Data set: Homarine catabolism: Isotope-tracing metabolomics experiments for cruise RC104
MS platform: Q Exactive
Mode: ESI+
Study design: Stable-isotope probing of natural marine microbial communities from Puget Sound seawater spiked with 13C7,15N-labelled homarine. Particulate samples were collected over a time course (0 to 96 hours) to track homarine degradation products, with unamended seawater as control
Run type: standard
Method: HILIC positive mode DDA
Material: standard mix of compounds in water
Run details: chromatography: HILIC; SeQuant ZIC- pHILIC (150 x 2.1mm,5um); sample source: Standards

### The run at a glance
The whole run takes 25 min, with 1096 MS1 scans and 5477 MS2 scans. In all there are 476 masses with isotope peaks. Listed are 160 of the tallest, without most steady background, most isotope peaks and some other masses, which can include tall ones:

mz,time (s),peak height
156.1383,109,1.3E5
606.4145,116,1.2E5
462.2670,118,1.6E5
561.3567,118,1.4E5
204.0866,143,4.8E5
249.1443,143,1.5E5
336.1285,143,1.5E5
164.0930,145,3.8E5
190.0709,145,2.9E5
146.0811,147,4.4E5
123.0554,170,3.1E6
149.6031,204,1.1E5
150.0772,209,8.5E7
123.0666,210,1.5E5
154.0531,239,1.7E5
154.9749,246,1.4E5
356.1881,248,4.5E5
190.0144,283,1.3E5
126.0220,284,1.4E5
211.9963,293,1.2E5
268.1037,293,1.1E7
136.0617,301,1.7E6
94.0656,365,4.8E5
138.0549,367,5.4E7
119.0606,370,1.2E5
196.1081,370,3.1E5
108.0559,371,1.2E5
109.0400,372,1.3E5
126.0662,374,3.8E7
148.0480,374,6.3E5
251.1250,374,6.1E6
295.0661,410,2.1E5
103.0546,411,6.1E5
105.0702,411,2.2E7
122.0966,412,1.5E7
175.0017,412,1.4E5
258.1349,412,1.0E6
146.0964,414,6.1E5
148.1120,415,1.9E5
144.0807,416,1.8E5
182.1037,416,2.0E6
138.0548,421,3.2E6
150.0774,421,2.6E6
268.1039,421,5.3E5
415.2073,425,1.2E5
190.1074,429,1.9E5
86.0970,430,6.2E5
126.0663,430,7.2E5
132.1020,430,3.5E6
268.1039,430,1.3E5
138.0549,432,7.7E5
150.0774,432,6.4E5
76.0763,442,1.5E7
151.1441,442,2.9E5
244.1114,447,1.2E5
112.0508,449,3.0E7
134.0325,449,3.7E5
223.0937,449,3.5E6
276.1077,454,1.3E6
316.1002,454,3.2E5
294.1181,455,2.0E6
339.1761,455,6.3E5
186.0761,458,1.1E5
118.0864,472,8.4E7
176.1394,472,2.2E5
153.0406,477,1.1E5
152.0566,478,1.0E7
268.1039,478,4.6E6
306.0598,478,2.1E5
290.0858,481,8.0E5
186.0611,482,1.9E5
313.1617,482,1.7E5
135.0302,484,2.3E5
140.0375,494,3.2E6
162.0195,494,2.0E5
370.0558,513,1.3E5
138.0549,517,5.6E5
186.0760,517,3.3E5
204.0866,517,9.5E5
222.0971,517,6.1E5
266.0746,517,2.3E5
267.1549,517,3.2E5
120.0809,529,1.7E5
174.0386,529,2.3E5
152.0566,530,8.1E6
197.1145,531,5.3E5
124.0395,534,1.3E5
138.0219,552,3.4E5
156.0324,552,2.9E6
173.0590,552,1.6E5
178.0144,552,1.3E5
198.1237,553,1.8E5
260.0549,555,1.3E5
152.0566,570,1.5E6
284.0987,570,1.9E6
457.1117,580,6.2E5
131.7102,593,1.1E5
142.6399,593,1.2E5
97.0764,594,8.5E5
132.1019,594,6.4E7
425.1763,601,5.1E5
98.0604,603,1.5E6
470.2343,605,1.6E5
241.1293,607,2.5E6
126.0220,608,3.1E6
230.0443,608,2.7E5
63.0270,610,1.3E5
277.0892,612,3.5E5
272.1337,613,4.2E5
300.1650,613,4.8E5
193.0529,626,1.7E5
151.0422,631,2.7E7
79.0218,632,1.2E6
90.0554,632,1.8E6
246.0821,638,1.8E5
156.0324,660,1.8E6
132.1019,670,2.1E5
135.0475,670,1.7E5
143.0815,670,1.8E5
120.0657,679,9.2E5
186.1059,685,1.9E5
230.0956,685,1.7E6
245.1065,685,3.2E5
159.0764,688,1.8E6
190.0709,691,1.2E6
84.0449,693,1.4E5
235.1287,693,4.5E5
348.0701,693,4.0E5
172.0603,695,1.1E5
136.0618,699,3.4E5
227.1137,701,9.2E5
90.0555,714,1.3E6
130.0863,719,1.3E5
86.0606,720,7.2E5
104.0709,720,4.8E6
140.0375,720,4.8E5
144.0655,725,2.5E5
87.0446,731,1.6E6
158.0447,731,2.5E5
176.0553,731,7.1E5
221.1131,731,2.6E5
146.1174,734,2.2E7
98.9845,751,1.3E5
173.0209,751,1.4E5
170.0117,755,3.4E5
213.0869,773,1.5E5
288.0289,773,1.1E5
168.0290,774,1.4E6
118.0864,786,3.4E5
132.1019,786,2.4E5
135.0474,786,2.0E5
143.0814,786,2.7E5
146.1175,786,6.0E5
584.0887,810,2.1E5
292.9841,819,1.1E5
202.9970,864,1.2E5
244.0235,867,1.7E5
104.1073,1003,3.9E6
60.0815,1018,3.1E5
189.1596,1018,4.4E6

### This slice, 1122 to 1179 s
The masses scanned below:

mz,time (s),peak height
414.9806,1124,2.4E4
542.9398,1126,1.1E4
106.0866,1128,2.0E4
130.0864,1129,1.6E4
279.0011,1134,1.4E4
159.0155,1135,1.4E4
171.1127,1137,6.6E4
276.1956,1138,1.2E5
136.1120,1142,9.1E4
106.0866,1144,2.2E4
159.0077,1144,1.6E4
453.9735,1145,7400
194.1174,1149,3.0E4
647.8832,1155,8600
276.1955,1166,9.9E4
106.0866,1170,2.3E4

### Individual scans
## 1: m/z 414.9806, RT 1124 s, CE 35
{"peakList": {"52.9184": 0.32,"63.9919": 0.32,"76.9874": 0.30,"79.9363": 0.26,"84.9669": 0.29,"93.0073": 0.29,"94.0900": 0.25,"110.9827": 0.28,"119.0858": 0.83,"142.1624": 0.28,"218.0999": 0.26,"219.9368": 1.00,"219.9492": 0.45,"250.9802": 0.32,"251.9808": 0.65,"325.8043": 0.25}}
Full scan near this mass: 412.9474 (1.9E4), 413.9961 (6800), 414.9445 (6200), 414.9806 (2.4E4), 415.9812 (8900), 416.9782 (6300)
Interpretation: Likely inorganic or metal-containing ion.

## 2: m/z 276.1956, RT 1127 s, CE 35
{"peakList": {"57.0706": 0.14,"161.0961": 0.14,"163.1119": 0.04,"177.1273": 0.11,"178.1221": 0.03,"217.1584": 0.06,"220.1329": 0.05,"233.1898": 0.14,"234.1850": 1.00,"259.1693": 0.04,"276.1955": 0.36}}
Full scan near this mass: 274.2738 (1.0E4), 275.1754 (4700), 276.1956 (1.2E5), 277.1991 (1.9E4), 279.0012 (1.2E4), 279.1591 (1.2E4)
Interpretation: Ion formula C17H26NO2+; adduct and structure open.
Possible structures for C17H25NO2 [M+H]+ (probability):
CC(C)(C)c1cc(C2CC(=O)N2)cc(C(C)(C)C)c1O (in silico) 10%
3-(3,5-ditert-butyl-2-hydroxyphenyl)prop-2-enamide, CC(C)(C)c1cc(C=CC(N)=O)c(O)c(C(C)(C)C)c1 3%
other 87%

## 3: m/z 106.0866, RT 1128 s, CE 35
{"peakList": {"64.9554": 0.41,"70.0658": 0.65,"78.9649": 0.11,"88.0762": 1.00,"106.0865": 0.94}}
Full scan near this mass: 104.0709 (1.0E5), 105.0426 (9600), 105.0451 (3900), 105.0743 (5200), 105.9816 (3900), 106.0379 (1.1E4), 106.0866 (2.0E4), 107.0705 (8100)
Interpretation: C4H11NO2, seen as [M+H]+; assigned to Diethanolamine, OCCNCCO.
Possible structures for C4H11NO2 [M+H]+ (probability):
Diethanolamine, OCCNCCO 96%
other 4%

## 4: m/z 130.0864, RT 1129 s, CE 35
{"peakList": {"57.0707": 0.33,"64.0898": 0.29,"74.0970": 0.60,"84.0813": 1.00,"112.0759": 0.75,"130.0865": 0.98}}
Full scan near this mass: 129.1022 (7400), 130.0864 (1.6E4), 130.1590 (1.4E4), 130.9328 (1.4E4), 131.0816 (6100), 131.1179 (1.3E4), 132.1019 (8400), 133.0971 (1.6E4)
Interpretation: Likely formula C6H11NO2 ([M+H]+, ion C6H12NO2+).
Possible structures for C6H11NO2 [M+H]+ (probability):
Nipecotic acid, O=C(O)C1CCCNC1 12%
other 88%

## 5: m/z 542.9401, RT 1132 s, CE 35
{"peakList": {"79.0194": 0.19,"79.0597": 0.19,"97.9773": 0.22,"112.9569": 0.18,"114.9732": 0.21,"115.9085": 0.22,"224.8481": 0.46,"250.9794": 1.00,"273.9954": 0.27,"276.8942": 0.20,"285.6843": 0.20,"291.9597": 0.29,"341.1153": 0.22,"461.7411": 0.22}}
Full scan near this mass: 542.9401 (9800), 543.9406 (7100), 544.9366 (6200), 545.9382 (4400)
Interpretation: Likely inorganic or metal-containing ion.

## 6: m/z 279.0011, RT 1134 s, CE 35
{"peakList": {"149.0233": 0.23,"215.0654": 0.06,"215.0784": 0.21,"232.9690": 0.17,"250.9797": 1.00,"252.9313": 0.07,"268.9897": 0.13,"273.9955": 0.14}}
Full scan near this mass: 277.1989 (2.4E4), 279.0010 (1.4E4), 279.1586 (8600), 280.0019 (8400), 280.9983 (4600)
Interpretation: Likely inorganic or metal-containing ion.

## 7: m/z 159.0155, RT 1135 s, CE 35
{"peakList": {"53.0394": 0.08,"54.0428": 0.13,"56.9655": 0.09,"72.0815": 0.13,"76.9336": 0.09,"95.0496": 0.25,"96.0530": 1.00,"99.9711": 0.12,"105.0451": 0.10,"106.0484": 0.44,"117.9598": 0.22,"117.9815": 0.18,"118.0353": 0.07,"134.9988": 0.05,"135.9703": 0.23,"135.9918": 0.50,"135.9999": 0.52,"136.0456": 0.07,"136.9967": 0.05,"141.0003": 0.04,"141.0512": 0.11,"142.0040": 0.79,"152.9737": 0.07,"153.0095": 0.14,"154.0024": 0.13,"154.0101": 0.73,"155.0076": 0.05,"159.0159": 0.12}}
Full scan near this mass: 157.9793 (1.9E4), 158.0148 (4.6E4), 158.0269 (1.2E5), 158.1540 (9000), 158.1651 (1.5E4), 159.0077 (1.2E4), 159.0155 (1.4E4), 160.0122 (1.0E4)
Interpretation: No confident match or formula. The spectrum may be mixed.

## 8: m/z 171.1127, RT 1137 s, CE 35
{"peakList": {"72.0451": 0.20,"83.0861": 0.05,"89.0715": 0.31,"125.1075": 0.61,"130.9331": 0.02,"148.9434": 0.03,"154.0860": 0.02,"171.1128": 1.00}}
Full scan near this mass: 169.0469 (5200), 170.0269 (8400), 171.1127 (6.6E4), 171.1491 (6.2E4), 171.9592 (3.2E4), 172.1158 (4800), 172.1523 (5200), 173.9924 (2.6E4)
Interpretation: Ion formula C8H15N2O2+; adduct and structure open.

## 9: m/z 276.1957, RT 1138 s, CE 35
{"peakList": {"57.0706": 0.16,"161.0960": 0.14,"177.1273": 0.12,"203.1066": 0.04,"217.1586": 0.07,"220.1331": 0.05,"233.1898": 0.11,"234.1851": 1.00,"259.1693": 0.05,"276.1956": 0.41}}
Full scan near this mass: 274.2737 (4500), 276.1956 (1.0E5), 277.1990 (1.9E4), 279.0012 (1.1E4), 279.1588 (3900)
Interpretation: Ion formula C17H26NO2+; adduct and structure open.
Possible structures for C17H25NO2 [M+H]+ (probability):
CC(C)(C)c1cc(C2CC(=O)N2)cc(C(C)(C)C)c1O (in silico) 10%
3-(3,5-ditert-butyl-2-hydroxyphenyl)prop-2-enamide, CC(C)(C)c1cc(C=CC(N)=O)c(O)c(C(C)(C)C)c1 3%
other 87%

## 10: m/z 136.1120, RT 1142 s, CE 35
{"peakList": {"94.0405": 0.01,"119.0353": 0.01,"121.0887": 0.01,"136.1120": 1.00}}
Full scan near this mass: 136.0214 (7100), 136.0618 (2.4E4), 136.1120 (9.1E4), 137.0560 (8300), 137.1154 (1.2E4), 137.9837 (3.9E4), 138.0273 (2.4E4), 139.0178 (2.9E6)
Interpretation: Ion formula C9H14N+; adduct and structure open.

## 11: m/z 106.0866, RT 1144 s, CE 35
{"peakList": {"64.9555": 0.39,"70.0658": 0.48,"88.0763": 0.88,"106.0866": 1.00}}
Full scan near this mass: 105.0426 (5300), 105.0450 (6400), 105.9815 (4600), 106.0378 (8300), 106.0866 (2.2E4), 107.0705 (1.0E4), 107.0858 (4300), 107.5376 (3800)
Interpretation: C4H11NO2, seen as [M+H]+; assigned to Diethanolamine, OCCNCCO. Likely class: Organonitrogen compounds.
Possible structures for C4H11NO2 [M+H]+ (probability):
Diethanolamine, OCCNCCO 96%
other 4%

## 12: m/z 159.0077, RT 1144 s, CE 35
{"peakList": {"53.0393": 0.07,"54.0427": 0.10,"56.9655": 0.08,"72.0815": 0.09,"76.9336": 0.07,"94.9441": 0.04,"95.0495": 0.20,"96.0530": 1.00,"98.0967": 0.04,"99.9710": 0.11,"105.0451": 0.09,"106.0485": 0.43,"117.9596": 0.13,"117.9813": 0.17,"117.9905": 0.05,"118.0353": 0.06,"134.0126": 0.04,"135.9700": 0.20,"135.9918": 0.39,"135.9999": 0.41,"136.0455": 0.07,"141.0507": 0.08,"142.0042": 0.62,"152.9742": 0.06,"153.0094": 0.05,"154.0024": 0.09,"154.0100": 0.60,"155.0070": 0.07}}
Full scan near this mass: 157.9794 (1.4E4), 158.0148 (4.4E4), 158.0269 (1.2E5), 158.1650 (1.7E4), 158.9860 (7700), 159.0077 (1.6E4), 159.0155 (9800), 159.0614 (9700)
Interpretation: Unknown. The spectrum may be mixed.

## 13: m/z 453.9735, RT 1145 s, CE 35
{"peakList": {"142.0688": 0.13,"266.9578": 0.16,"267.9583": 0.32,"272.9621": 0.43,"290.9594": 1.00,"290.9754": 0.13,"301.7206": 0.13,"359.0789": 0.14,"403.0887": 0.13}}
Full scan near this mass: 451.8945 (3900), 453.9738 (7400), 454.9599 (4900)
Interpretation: Likely inorganic or metal-containing ion.

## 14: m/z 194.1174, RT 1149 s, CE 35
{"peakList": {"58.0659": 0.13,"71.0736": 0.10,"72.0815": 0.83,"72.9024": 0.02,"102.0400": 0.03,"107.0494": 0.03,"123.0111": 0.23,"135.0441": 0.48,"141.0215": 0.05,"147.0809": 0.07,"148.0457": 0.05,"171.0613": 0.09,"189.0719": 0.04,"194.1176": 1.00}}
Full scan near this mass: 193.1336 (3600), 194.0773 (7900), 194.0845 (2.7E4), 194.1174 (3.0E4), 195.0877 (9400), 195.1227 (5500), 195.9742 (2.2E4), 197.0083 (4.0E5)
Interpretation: Ion formula C11H16NO2+; adduct and structure open.

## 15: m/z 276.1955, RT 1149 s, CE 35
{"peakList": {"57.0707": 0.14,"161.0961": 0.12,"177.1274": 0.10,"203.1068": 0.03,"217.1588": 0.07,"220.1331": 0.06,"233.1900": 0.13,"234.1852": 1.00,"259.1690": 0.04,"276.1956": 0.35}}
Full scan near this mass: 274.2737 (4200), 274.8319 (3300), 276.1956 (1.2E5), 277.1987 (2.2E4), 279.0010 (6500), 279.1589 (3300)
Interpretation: Ion formula C17H26NO2+; adduct and structure open.
Possible structures for C17H25NO2 [M+H]+ (probability):
CC(C)(C)c1cc(C2CC(=O)N2)cc(C(C)(C)C)c1O (in silico) 10%
3-(3,5-ditert-butyl-2-hydroxyphenyl)prop-2-enamide, CC(C)(C)c1cc(C=CC(N)=O)c(O)c(C(C)(C)C)c1 3%
other 87%

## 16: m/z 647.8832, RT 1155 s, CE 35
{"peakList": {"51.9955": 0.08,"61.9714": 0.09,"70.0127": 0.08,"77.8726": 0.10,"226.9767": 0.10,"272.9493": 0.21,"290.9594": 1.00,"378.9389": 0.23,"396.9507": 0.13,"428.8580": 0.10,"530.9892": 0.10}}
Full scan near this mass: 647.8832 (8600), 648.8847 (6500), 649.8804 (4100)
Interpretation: Likely inorganic or metal-containing ion.

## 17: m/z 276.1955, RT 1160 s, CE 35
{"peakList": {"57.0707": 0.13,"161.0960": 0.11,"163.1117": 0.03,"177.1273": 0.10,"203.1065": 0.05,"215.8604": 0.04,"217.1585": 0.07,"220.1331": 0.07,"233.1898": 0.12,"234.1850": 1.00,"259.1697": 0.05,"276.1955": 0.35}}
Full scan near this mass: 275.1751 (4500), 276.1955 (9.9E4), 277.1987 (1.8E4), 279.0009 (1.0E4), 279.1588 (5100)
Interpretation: Ion formula C17H26NO2+; adduct and structure open.
Possible structures for C17H25NO2 [M+H]+ (probability):
CC(C)(C)c1cc(C2CC(=O)N2)cc(C(C)(C)C)c1O (in silico) 10%
3-(3,5-ditert-butyl-2-hydroxyphenyl)prop-2-enamide, CC(C)(C)c1cc(C=CC(N)=O)c(O)c(C(C)(C)C)c1 3%
other 87%

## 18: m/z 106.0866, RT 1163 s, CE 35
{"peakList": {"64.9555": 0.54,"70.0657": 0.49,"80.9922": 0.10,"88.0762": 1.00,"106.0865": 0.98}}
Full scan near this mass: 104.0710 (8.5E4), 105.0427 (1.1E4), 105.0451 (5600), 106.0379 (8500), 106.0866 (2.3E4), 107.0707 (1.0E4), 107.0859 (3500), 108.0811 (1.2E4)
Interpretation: C4H11NO2, seen as [M+H]+; assigned to Diethanolamine, OCCNCCO.
Possible structures for C4H11NO2 [M+H]+ (probability):
Diethanolamine, OCCNCCO 96%
other 4%

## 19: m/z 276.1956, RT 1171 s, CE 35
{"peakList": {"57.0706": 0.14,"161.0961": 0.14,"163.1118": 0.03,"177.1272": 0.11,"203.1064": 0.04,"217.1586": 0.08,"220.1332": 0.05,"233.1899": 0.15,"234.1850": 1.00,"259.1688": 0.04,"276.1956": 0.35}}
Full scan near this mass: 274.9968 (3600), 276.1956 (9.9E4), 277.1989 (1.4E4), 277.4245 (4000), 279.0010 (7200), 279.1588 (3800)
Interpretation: Ion formula C17H26NO2+; adduct and structure open.
Possible structures for C17H25NO2 [M+H]+ (probability):
CC(C)(C)c1cc(C2CC(=O)N2)cc(C(C)(C)C)c1O (in silico) 10%
3-(3,5-ditert-butyl-2-hydroxyphenyl)prop-2-enamide, CC(C)(C)c1cc(C=CC(N)=O)c(O)c(C(C)(C)C)c1 3%
other 87%

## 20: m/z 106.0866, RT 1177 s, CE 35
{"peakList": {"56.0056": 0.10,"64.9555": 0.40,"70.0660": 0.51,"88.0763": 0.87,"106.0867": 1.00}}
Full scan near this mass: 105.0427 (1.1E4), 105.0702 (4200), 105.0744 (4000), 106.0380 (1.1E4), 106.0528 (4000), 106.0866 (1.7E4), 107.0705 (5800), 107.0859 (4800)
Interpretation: C4H11NO2, seen as [M+H]+; assigned to Diethanolamine, OCCNCCO.
Possible structures for C4H11NO2 [M+H]+ (probability):
Diethanolamine, OCCNCCO 96%
other 4%

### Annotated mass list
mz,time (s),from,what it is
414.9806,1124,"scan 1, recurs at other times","probably an inorganic or metal-containing ion (perhaps background, or a peak's tail)"
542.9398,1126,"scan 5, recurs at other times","probably an inorganic or metal-containing ion (perhaps background, or a peak's tail)"
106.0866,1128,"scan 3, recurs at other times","Diethanolamine, C4H11NO2 [M+H]+, usually a lab contaminant (perhaps background, or a peak's tail)"
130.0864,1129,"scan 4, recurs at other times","probably C6H11NO2 [M+H]+ (perhaps background, or a peak's tail)"
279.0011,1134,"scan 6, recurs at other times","probably an inorganic or metal-containing ion (perhaps background, or a peak's tail)"
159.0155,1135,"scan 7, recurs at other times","unknown (perhaps background, or a peak's tail)"
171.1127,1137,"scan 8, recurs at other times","C8H15N2O2+ (perhaps background, or a peak's tail)"
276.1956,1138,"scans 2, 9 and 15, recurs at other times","C17H26NO2+ (perhaps background, or a peak's tail)"
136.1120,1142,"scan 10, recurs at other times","C9H14N+ (perhaps background, or a peak's tail)"
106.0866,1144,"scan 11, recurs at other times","Diethanolamine, C4H11NO2 [M+H]+, usually a lab contaminant (perhaps background, or a peak's tail)"
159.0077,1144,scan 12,unknown
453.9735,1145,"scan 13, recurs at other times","probably an inorganic or metal-containing ion (perhaps background, or a peak's tail)"
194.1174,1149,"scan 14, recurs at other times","C11H16NO2+ (perhaps background, or a peak's tail)"
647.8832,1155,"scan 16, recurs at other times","probably an inorganic or metal-containing ion (perhaps background, or a peak's tail)"
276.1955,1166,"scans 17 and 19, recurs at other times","C17H26NO2+ (perhaps background, or a peak's tail)"
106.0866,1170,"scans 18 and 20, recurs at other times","Diethanolamine, C4H11NO2 [M+H]+, usually a lab contaminant (perhaps background, or a peak's tail)"